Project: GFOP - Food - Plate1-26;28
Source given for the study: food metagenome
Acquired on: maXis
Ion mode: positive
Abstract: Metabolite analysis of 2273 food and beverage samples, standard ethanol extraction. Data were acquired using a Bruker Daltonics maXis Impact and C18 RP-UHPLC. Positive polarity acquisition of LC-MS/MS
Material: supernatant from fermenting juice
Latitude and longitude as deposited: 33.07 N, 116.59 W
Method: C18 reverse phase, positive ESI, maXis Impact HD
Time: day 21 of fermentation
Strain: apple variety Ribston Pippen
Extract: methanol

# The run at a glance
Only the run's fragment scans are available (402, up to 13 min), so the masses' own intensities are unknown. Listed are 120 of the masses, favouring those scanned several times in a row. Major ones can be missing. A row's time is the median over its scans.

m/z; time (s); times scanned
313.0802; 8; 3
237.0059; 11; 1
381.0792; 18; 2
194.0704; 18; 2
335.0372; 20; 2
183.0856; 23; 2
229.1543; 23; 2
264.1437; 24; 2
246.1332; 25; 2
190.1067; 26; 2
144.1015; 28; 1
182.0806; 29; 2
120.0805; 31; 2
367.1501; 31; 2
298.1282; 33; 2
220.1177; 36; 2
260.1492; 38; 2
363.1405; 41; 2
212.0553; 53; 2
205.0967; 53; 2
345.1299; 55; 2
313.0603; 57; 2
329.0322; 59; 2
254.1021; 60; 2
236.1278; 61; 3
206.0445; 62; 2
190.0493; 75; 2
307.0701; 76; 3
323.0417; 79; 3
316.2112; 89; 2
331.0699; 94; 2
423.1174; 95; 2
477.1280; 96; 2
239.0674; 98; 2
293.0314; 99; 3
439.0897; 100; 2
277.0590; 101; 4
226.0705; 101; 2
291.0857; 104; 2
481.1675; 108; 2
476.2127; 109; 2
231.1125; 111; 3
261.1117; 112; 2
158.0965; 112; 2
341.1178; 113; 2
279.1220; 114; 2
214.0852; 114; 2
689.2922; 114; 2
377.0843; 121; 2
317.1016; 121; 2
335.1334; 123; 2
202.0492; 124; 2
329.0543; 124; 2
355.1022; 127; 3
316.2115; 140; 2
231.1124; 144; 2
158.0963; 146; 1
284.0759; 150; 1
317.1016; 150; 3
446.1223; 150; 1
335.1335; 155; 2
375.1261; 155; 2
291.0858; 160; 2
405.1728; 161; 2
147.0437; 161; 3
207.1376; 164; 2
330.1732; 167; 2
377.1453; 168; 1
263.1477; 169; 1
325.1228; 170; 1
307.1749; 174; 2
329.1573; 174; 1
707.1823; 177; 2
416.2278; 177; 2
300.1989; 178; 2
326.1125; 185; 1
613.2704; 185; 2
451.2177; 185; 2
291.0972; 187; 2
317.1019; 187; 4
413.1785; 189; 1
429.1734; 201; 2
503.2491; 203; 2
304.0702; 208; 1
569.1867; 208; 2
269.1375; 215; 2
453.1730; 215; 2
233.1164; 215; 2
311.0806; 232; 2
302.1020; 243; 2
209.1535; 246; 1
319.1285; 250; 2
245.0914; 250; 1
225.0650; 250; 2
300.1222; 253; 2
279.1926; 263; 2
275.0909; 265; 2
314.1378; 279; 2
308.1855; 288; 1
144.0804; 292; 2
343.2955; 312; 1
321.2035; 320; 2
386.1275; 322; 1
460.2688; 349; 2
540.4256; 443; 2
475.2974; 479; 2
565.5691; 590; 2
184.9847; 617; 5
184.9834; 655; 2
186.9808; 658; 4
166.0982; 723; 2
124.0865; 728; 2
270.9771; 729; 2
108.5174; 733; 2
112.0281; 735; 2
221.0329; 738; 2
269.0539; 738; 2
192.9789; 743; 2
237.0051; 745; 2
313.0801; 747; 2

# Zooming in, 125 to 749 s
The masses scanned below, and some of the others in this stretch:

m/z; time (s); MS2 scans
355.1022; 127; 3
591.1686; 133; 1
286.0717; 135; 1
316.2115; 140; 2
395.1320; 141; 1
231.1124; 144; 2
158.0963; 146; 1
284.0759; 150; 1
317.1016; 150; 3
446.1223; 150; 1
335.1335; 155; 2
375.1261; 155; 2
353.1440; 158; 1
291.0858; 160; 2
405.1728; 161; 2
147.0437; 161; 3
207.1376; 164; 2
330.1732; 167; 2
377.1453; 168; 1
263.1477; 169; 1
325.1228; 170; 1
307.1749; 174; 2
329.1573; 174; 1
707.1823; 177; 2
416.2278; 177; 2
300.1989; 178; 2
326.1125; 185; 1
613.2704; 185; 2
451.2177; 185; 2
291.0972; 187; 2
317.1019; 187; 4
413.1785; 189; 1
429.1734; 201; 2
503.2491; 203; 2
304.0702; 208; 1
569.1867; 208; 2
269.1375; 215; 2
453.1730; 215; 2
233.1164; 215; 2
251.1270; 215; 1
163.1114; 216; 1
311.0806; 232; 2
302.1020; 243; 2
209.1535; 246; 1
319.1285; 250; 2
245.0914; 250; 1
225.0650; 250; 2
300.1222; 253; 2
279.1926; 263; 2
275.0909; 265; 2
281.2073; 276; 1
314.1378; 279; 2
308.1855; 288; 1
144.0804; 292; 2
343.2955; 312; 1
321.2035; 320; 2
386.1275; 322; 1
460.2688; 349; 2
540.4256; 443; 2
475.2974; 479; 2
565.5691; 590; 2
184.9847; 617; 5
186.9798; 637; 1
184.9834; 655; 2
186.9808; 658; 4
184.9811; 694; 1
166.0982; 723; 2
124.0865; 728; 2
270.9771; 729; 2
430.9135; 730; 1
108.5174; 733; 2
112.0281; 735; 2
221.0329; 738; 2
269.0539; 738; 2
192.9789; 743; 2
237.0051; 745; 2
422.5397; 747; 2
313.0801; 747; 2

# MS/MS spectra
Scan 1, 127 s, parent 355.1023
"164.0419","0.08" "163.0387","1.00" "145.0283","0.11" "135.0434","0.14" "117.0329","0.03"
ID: [M+H]+ of Chlorogenic Acid (C16H18O9); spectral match. OC1CC(O)(C(=O)O)CC(OC(=O)C=Cc2ccc(O)c(O)c2)C1O The spectrum does not separate it from Cryptochlorogenic acid (O=C(C=Cc1ccc(O)c(O)c1)OC1C(O)CC(O)(C(=O)O)CC1O).
Assigned peaks:
- 117.0329 = C8H5O+
- 135.0434 = C8H7O2+
- 145.0283 = C9H5O2+
- 163.0387 = C9H7O3+

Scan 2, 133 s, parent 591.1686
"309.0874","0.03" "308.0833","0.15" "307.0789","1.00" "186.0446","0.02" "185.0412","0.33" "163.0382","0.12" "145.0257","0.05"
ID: Ion formula C26H32NaO14+; adduct and structure open. (p = 0.96).
Assigned peaks:
- 145.0257 = C7H6NaO2+
- 163.0382 = C9H7O3+
- 185.0412 = C6H10NaO5+

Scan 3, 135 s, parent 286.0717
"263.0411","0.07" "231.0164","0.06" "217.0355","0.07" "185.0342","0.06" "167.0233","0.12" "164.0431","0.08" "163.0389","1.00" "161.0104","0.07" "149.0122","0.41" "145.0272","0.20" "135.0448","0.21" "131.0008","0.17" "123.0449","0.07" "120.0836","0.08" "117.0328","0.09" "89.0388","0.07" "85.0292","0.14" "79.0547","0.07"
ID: Fragments with one fitting formula: 89.0388 C7H5+, 79.0547 C6H7+.

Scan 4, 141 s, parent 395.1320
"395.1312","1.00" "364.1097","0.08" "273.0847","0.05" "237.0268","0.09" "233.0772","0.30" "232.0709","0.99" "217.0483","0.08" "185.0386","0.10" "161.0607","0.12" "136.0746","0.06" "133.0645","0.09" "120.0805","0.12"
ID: Tentative: Syringin (C17H24O9, [M+Na]+), COc1cc(C=CCO)cc(OC)c1OC1OC(CO)C(O)C(O)C1O, or a close isomer.
Assigned peaks:
- 217.0483 = C12H9O4+
- 232.0709 = C11H13NaO4+•
- 395.1312 = C17H24NaO9+ (precursor)

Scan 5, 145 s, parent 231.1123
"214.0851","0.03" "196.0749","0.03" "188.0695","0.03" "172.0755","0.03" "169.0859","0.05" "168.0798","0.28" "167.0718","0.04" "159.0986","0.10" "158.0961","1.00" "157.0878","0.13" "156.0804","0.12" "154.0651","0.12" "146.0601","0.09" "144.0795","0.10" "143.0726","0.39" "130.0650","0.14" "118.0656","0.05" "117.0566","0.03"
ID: [M+H]+, C13H14N2O2, CC1NC(C(=O)O)Cc2c1[nH]c1ccccc21, Tetrahydroharman-3-carboxylic acid [level 2].
Assigned peaks:
- 118.0656 = C8H8N+
- 130.0650 = C9H8N+ indolylmethyl (quinolinium)
- 143.0726 = C10H9N+•
- 144.0795 = C10H10N+
- 146.0601 = C9H8NO+
- 154.0651 = C11H8N+
- 156.0804 = C11H10N+
- 157.0878 = C11H11N+•
- 158.0961 = C11H12N+
- 168.0798 = C12H10N+
- 188.0695 = C11H10NO2+
- 196.0749 = C13H10NO+
- 214.0851 = C13H12NO2+

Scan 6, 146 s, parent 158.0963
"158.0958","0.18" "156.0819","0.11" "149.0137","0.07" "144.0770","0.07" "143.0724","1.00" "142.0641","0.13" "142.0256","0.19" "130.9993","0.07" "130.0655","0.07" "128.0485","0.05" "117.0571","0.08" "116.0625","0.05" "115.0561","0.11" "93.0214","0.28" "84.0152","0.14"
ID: Ion formula C11H12N+; adduct and structure open. May be an in-source fragment. (p = 1.00).
Assigned peaks:
- 128.0485 = C9H6N+
- 130.0655 = C9H8N+
- 142.0641 = C10H8N+
- 143.0724 = C10H9N+•
- 158.0958 = C11H12N+ (precursor)

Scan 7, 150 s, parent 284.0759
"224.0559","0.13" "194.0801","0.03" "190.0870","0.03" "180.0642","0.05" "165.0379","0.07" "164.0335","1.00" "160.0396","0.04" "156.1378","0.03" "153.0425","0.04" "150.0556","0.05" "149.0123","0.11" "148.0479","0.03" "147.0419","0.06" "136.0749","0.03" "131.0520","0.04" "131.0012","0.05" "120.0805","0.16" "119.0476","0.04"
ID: Tentative composition C12H14NO7+. (p = 0.86).
Assigned peaks:
- 120.0805 = C8H10N+
- 164.0335 = C8H6NO3+
- 180.0642 = C9H10NO3+
- 224.0559 = C10H10NO5+

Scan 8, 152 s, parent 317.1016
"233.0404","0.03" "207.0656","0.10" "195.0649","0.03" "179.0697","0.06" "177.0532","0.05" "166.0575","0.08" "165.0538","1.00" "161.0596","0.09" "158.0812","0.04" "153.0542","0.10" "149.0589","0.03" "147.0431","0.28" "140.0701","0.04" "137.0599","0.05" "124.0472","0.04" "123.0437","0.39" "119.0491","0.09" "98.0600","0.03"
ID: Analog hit: 3`,4,4`,5,7-Pentahydroxyflavan | Oc1cc(O)c2c(c1)OC(c1ccc(O)c(O)c1)CC2O | [M+H]+ | delta +26.0157 | +C2H2. Ion C17H17O6+, neutral C17H16O6. Suggests C2H2 more (two carbons and a double bond). Treat the relationship as a lead only.
Assigned peaks:
- 119.0491 = C8H7O+
- 123.0437 = C7H7O2+
- 137.0599 = C8H9O2+
- 147.0431 = C9H7O2+
- 149.0589 = C9H9O2+
- 153.0542 = C8H9O3+
- 161.0596 = C10H9O2+
- 165.0538 = C9H9O3+
- 179.0697 = C10H11O3+
- 207.0656 = C11H11O4+

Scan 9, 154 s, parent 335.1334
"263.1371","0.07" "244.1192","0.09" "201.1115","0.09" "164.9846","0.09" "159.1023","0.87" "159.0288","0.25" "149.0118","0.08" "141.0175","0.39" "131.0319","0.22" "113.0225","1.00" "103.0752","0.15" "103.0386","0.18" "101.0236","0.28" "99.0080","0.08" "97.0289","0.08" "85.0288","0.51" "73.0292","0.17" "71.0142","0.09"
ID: Ion formula C14H23O9+; adduct and structure open. (p = 1.00).
Assigned peaks:
- 73.0292 = C3H5O2+
- 85.0288 = C4H5O2+
- 97.0289 = C5H5O2+
- 99.0080 = C4H3O3+
- 101.0236 = C4H5O3+
- 103.0386 = C4H7O3+
- 103.0752 = C5H11O2+
- 113.0225 = C5H5O3+
- 141.0175 = C6H5O4+
- 159.0288 = C6H7O5+
- 201.1115 = C10H17O4+

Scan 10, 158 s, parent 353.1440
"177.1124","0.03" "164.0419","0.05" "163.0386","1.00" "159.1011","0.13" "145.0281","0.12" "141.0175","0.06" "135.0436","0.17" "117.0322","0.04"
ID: Ion C14H25O10+, likely [M+H]+ of C14H24O10; structure open. (p = 0.98).
Assigned peaks:
- 117.0322 = C8H5O+
- 135.0436 = C8H7O2+
- 141.0175 = C6H5O4+
- 145.0281 = C9H5O2+
- 159.1011 = C8H15O3+
- 163.0386 = C9H7O3+

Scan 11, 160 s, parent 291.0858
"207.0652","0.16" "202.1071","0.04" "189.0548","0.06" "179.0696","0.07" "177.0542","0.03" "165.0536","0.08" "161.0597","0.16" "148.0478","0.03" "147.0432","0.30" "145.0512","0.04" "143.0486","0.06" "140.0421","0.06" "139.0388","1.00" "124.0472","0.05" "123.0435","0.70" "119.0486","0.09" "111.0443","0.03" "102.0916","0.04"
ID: C15H14O6, seen as [M+H]+. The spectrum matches epicatechin, Oc1cc(O)c2c(c1)OC(c1ccc(O)c(O)c1)C(O)C2 (MSI level 2). Could also be 3`,4,4`,5,7-Pentahydroxyflavan (Oc1cc(O)c2c(c1)OC(c1ccc(O)c(O)c1)CC2O).
Assigned peaks:
- 111.0443 = C6H7O2+
- 119.0486 = C8H7O+
- 123.0435 = C7H7O2+
- 139.0388 = C7H7O3+
- 143.0486 = C10H7O+
- 147.0432 = C9H7O2+
- 161.0597 = C10H9O2+
- 165.0536 = C9H9O3+
- 177.0542 = C10H9O3+
- 179.0696 = C10H11O3+
- 189.0548 = C11H9O3+
- 207.0652 = C11H11O4+

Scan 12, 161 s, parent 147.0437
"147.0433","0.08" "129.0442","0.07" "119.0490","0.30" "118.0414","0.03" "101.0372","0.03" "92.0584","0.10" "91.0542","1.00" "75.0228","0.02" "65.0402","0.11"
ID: Ion formula C9H7O2+; adduct and structure open. (p = 1.00).
Assigned peaks:
- 91.0542 = C7H7+
- 119.0490 = C8H7O+
- 147.0433 = C9H7O2+ (precursor)

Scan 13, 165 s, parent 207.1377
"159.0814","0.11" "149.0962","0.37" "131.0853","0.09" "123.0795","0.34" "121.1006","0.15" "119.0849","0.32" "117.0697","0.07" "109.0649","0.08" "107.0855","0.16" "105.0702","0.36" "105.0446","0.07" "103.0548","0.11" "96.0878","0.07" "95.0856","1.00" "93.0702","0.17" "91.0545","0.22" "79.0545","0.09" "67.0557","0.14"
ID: Ion formula C13H19O2+; adduct and structure open. (p = 1.00).
Assigned peaks:
- 79.0545 = C6H7+
- 91.0545 = C7H7+
- 93.0702 = C7H9+
- 95.0856 = C7H11+
- 103.0548 = C8H7+
- 105.0702 = C8H9+
- 107.0855 = C8H11+
- 109.0649 = C7H9O+
- 117.0697 = C9H9+
- 119.0849 = C9H11+
- 121.1006 = C9H13+
- 123.0795 = C8H11O+
- 131.0853 = C10H11+
- 149.0962 = C10H13O+

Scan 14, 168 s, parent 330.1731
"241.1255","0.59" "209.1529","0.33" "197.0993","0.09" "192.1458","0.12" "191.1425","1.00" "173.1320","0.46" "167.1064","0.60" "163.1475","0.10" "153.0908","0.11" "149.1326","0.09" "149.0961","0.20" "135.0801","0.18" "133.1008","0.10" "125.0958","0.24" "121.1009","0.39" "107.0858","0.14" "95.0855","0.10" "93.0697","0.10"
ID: Ion formula C16H28NO4S+; adduct and structure open. (p = 1.00).
Assigned peaks:
- 93.0697 = C7H9+
- 95.0855 = C7H11+
- 107.0858 = C8H11+
- 121.1009 = C9H13+
- 125.0958 = C8H13O+
- 133.1008 = C10H13+
- 135.0801 = C9H11O+
- 149.0961 = C10H13O+
- 149.1326 = C11H17+
- 153.0908 = C9H13O2+
- 163.1475 = C12H19+
- 167.1064 = C10H15O2+
- 173.1320 = C13H17+
- 191.1425 = C13H19O+
- 197.0993 = C11H17OS+
- 209.1529 = C13H21O2+
- 241.1255 = C13H21O2S+

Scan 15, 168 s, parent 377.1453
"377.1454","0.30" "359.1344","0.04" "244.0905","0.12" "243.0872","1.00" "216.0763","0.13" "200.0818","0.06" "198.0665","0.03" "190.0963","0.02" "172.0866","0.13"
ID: [M+H]+, C17H20N4O6, Cc1cc2nc3c(=O)[nH]c(=O)nc-3n(CC(O)C(O)C(O)CO)c2cc1C, Riboflavin [level 2].
Assigned peaks:
- 172.0866 = C10H10N3+
- 198.0665 = C11H8N3O+
- 200.0818 = C11H10N3O+
- 243.0872 = C12H11N4O2+ (piece *n1c2nc(=O)[nH]c(=O)c-2nc2cc(C)c(C)cc21)
- 359.1344 = C17H19N4O5+
- 377.1454 = C17H21N4O6+ (precursor)

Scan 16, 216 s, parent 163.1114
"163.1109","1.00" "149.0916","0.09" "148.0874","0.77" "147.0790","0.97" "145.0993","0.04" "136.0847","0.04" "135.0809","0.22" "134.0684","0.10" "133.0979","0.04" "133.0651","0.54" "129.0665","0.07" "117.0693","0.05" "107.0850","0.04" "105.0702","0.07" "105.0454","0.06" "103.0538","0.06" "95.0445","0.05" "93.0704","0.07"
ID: Ion formula C11H15O+; adduct and structure open. (p = 0.97).
Assigned peaks:
- 93.0704 = C7H9+
- 103.0538 = C8H7+
- 105.0702 = C8H9+
- 107.0850 = C8H11+
- 117.0693 = C9H9+
- 133.0651 = C9H9O+
- 135.0809 = C9H11O+
- 148.0874 = C10H12O+•
- 163.1109 = C11H15O+ (precursor)

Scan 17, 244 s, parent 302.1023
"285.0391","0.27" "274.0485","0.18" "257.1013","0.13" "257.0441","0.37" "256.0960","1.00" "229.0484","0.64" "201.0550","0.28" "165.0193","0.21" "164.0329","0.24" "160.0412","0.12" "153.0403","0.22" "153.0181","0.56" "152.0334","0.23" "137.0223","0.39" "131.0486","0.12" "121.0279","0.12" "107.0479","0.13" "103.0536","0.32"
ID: Tentative composition C16H16NO5+. (p = 0.85).
Assigned peaks:
- 103.0536 = C8H7+
- 107.0479 = C7H7O+
- 121.0279 = C7H5O2+
- 131.0486 = C9H7O+
- 137.0223 = C7H5O3+
- 152.0334 = C7H6NO3+
- 153.0181 = C7H5O4+
- 164.0329 = C8H6NO3+
- 201.0550 = C12H9O3+
- 229.0484 = C13H9O4+
- 256.0960 = C15H14NO3+
- 257.0441 = C14H9O5+

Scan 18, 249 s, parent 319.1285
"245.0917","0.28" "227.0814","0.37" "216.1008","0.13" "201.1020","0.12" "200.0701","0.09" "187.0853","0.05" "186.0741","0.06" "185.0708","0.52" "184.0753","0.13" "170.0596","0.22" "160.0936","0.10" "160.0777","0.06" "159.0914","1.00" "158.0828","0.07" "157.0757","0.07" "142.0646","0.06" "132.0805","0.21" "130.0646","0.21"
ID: Ion C16H19N2O5+, likely [M+H]+ of C16H18N2O5; structure open. (p = 0.99). Likely class: Carboxylic acids and derivatives.
Assigned peaks:
- 130.0646 = C9H8N+
- 132.0805 = C9H10N+
- 142.0646 = C10H8N+
- 157.0757 = C10H9N2+
- 159.0914 = C10H11N2+
- 170.0596 = C11H8NO+
- 184.0753 = C12H10NO+
- 185.0708 = C11H9N2O+
- 187.0853 = C11H11N2O+
- 200.0701 = C12H10NO2+
- 201.1020 = C12H13N2O+
- 216.1008 = C13H14NO2+
- 227.0814 = C13H11N2O2+
- 245.0917 = C13H13N2O3+
Structure candidates for C16H18N2O5 [M+H]+, most likely first:
- 0.19 CCOC(=O)C(Cc1c[nH]c2ccccc12)NC(=O)CC(=O)O (in silico)
- 0.81 other

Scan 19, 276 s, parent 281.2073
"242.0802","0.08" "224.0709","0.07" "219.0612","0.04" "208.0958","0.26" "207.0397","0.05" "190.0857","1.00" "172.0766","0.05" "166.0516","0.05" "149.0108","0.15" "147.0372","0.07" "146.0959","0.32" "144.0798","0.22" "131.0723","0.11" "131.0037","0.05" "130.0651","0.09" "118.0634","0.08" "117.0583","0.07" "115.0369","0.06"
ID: Unassigned.

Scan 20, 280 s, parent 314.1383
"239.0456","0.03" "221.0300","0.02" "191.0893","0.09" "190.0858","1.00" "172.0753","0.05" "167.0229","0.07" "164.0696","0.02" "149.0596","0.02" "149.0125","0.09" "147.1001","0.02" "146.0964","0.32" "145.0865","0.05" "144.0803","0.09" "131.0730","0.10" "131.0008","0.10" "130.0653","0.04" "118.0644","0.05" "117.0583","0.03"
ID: Ion C18H20NO4+, likely [M+H]+ of C18H19NO4; structure open. (p = 0.99).
Assigned peaks:
- 118.0644 = C8H8N+
- 130.0653 = C9H8N+
- 144.0803 = C10H10N+
- 145.0865 = C7H13O3+
- 146.0964 = C10H12N+
- 172.0753 = C11H10NO+
- 190.0858 = C11H12NO2+

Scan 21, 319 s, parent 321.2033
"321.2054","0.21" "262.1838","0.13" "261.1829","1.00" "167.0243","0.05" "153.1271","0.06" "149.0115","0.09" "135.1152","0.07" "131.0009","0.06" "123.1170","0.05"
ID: Ion C17H30NaO4+, likely [M+Na]+ of C17H30O4; structure open. (p = 0.96).
Assigned peaks:
- 123.1170 = C9H15+
- 153.1271 = C10H17O+
- 261.1829 = C15H26NaO2+
- 321.2054 = C17H30NaO4+ (precursor)

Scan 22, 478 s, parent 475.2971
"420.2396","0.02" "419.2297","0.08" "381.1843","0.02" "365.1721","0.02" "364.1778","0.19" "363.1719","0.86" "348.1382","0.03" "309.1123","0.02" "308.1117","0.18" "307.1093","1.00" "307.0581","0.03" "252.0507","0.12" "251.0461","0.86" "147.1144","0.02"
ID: Ion C28H44O4P+, likely [M+H]+ of C28H43O4P; structure open. (p = 0.90).
Assigned peaks:
- 251.0461 = C12H12O4P+
- 307.1093 = C16H20O4P+
- 363.1719 = C20H28O4P+

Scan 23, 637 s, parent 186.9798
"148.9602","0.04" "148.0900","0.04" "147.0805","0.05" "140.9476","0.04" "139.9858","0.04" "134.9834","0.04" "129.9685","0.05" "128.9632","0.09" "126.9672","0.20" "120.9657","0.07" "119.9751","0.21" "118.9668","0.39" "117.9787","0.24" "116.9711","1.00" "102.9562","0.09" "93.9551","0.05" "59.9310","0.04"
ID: Reads as inorganic or metal-containing ion. (p = 0.80)

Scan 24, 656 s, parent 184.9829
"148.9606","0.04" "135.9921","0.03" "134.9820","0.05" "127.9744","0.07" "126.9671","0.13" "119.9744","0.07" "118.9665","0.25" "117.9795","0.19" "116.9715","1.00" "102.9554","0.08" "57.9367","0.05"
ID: Reads as inorganic or metal-containing ion. (p = 0.80)

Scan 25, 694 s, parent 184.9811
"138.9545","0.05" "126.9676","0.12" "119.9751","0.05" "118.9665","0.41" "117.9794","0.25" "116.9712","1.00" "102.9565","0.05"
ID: Reads as inorganic or metal-containing ion. (p = 0.80)

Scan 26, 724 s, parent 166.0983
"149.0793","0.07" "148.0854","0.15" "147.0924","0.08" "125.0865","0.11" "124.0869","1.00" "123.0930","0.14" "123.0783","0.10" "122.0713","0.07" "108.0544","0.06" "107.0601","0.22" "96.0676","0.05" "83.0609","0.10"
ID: Ion C8H12N3O+, likely [M+H]+ of C8H11N3O; structure open. (p = 0.81).
Assigned peaks:
- 83.0609 = C4H7N2+
- 107.0601 = C6H7N2+
- 108.0544 = C5H6N3+
- 122.0713 = C6H8N3+
- 123.0783 = C6H9N3+•
- 124.0869 = C6H10N3+
Structure candidates for C8H11N3O [M+H]+, most likely first:
- 0.06 N-(2,4-diaminophenyl)acetamide, CC(=O)Nc1ccc(N)cc1N
- 0.05 CC(=O)Nc1ccc(C)c(N)n1 (in silico)
- 0.04 CC(=O)Nc1nc(N)ccc1C (in silico)
- 0.04 CC(=O)Nc1cc(C)cc(N)n1 (in silico)
- 0.81 other

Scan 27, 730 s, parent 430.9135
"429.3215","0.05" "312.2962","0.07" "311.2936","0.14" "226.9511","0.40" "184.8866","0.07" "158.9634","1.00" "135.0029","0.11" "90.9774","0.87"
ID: Reads as salt cluster ion. (p = 0.84)

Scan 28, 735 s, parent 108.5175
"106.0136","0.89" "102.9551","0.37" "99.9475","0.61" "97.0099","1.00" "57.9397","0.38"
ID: Reads as inorganic or metal-containing ion. A better scan would help confirm this. (p = 0.78)

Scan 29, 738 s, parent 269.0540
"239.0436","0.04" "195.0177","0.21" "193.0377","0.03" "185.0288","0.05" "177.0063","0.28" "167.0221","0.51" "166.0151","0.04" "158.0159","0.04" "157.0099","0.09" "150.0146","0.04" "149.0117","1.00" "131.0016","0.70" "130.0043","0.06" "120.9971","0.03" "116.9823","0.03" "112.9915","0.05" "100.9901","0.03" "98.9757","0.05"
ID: Reads as metal adduct ion. (p = 0.70)

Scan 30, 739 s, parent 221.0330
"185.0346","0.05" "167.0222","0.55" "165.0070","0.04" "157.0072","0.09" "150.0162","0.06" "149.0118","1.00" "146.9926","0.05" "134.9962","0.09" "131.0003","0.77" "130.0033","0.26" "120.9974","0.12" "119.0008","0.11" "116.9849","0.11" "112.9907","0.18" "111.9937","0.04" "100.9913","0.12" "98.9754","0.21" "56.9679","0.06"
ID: Reads as calcium adduct ion (CaC6H13O6+). (p = 0.74)

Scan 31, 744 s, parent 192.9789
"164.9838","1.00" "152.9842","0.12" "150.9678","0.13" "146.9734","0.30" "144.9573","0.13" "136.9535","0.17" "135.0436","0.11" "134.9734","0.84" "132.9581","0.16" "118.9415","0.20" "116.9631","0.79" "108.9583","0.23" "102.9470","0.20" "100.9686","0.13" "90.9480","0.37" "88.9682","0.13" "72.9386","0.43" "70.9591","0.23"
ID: Reads as inorganic or metal-containing ion. (p = 0.80)

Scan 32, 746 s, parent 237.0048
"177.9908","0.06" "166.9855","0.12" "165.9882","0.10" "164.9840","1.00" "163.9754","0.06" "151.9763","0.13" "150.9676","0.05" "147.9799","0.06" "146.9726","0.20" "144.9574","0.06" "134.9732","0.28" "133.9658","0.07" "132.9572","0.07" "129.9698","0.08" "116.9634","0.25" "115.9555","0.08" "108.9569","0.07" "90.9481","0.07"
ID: Reads as inorganic or metal-containing ion. (p = 0.80)

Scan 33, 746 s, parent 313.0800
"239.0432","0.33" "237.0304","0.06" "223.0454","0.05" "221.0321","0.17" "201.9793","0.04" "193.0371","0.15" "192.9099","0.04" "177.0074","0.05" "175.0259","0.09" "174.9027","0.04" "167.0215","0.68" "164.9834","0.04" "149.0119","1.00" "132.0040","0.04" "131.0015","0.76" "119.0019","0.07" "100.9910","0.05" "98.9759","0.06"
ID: Reads as metal adduct ion. (p = 0.83)

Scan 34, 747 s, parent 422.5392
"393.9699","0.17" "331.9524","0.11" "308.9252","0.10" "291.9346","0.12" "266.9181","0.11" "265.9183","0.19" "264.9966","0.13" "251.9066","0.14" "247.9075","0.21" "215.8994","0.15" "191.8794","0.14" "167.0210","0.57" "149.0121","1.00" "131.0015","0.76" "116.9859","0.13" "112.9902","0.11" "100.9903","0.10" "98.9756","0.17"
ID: Reads as inorganic or metal-containing ion. (p = 0.65)

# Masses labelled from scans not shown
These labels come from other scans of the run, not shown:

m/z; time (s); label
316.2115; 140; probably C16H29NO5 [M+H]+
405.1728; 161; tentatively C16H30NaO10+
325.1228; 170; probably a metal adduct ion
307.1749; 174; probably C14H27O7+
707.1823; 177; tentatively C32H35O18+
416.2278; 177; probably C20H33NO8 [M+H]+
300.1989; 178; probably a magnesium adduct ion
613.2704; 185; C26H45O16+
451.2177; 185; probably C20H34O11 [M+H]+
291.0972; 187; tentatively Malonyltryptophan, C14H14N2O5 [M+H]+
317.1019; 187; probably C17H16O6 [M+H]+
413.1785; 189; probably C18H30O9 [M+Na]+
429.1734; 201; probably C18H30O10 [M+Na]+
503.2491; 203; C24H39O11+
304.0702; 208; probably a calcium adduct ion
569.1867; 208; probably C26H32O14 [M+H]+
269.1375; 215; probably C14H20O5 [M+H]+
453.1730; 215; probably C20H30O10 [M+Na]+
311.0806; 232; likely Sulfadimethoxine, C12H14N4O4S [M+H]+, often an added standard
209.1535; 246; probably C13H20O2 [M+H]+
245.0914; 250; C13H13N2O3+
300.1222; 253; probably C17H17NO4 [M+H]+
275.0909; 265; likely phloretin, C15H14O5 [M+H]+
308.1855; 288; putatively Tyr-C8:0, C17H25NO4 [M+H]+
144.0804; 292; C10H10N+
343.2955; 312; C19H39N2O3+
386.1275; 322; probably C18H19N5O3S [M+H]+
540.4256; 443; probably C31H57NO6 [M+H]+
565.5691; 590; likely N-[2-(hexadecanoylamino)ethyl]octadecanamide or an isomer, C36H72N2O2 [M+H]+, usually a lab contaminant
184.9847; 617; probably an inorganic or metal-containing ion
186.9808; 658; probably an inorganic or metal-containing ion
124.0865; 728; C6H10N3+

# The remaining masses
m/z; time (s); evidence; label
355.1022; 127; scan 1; putatively Chlorogenic Acid or an isomer, C16H18O9 [M+H]+
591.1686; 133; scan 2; C26H32NaO14+
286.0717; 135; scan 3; unknown
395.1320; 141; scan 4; tentatively Syringin or an isomer, C17H24O9 [M+Na]+
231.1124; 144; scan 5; putatively Tetrahydroharman-3-carboxylic acid, C13H14N2O2 [M+H]+
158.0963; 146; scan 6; C11H12N+
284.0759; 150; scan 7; tentatively C12H14NO7+
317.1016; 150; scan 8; probably C17H16O6 [M+H]+
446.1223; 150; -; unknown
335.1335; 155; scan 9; C14H23O9+
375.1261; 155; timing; probably [M+Na]+ of the molecule that gives 353.1440 (C14H24O10)
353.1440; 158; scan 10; probably C14H24O10 [M+H]+
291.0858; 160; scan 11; putatively epicatechin or an isomer, C15H14O6 [M+H]+
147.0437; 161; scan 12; C9H7O2+
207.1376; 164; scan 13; C13H19O2+
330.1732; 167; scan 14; C16H28NO4S+
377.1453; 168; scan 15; putatively Riboflavin, C17H20N4O6 [M+H]+
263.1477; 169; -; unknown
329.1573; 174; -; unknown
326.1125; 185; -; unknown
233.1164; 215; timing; probably [M+H-2H2O]+ of the molecule that gives 269.1375 (C14H20O5)
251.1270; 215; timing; probably [M+H-H2O]+ of the molecule that gives 269.1375 (C14H20O5)
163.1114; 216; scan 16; C11H15O+
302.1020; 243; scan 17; tentatively C16H16NO5+
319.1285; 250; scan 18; probably C16H18N2O5 [M+H]+
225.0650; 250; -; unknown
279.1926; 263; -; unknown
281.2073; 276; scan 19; unknown
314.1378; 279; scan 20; probably C18H19NO4 [M+H]+
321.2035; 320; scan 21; probably C17H30O4 [M+Na]+
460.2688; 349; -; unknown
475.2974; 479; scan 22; probably C28H43O4P [M+H]+
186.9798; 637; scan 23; probably an inorganic or metal-containing ion
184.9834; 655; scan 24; probably an inorganic or metal-containing ion
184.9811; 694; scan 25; probably an inorganic or metal-containing ion
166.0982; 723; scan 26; probably C8H11N3O [M+H]+
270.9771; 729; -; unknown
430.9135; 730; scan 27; probably a salt cluster ion
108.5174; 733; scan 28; probably an inorganic or metal-containing ion
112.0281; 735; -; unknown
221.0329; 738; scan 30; probably a calcium adduct ion
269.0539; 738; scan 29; probably a metal adduct ion
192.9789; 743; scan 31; probably an inorganic or metal-containing ion
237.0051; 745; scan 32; probably an inorganic or metal-containing ion
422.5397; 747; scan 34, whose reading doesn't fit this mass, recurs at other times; unknown (perhaps background, or a peak's tail)
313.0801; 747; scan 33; probably a metal adduct ion

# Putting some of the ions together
- At 158 s, 2 masses probably come from one molecule, C14H24O10: 353.1440 [M+H]+ and 375.1261 [M+Na]+.
- At 215 s, 3 masses probably come from one molecule, C14H20O5: 269.1375 [M+H]+, 251.1270 [M+H-H2O]+ and 233.1164 [M+H-2H2O]+.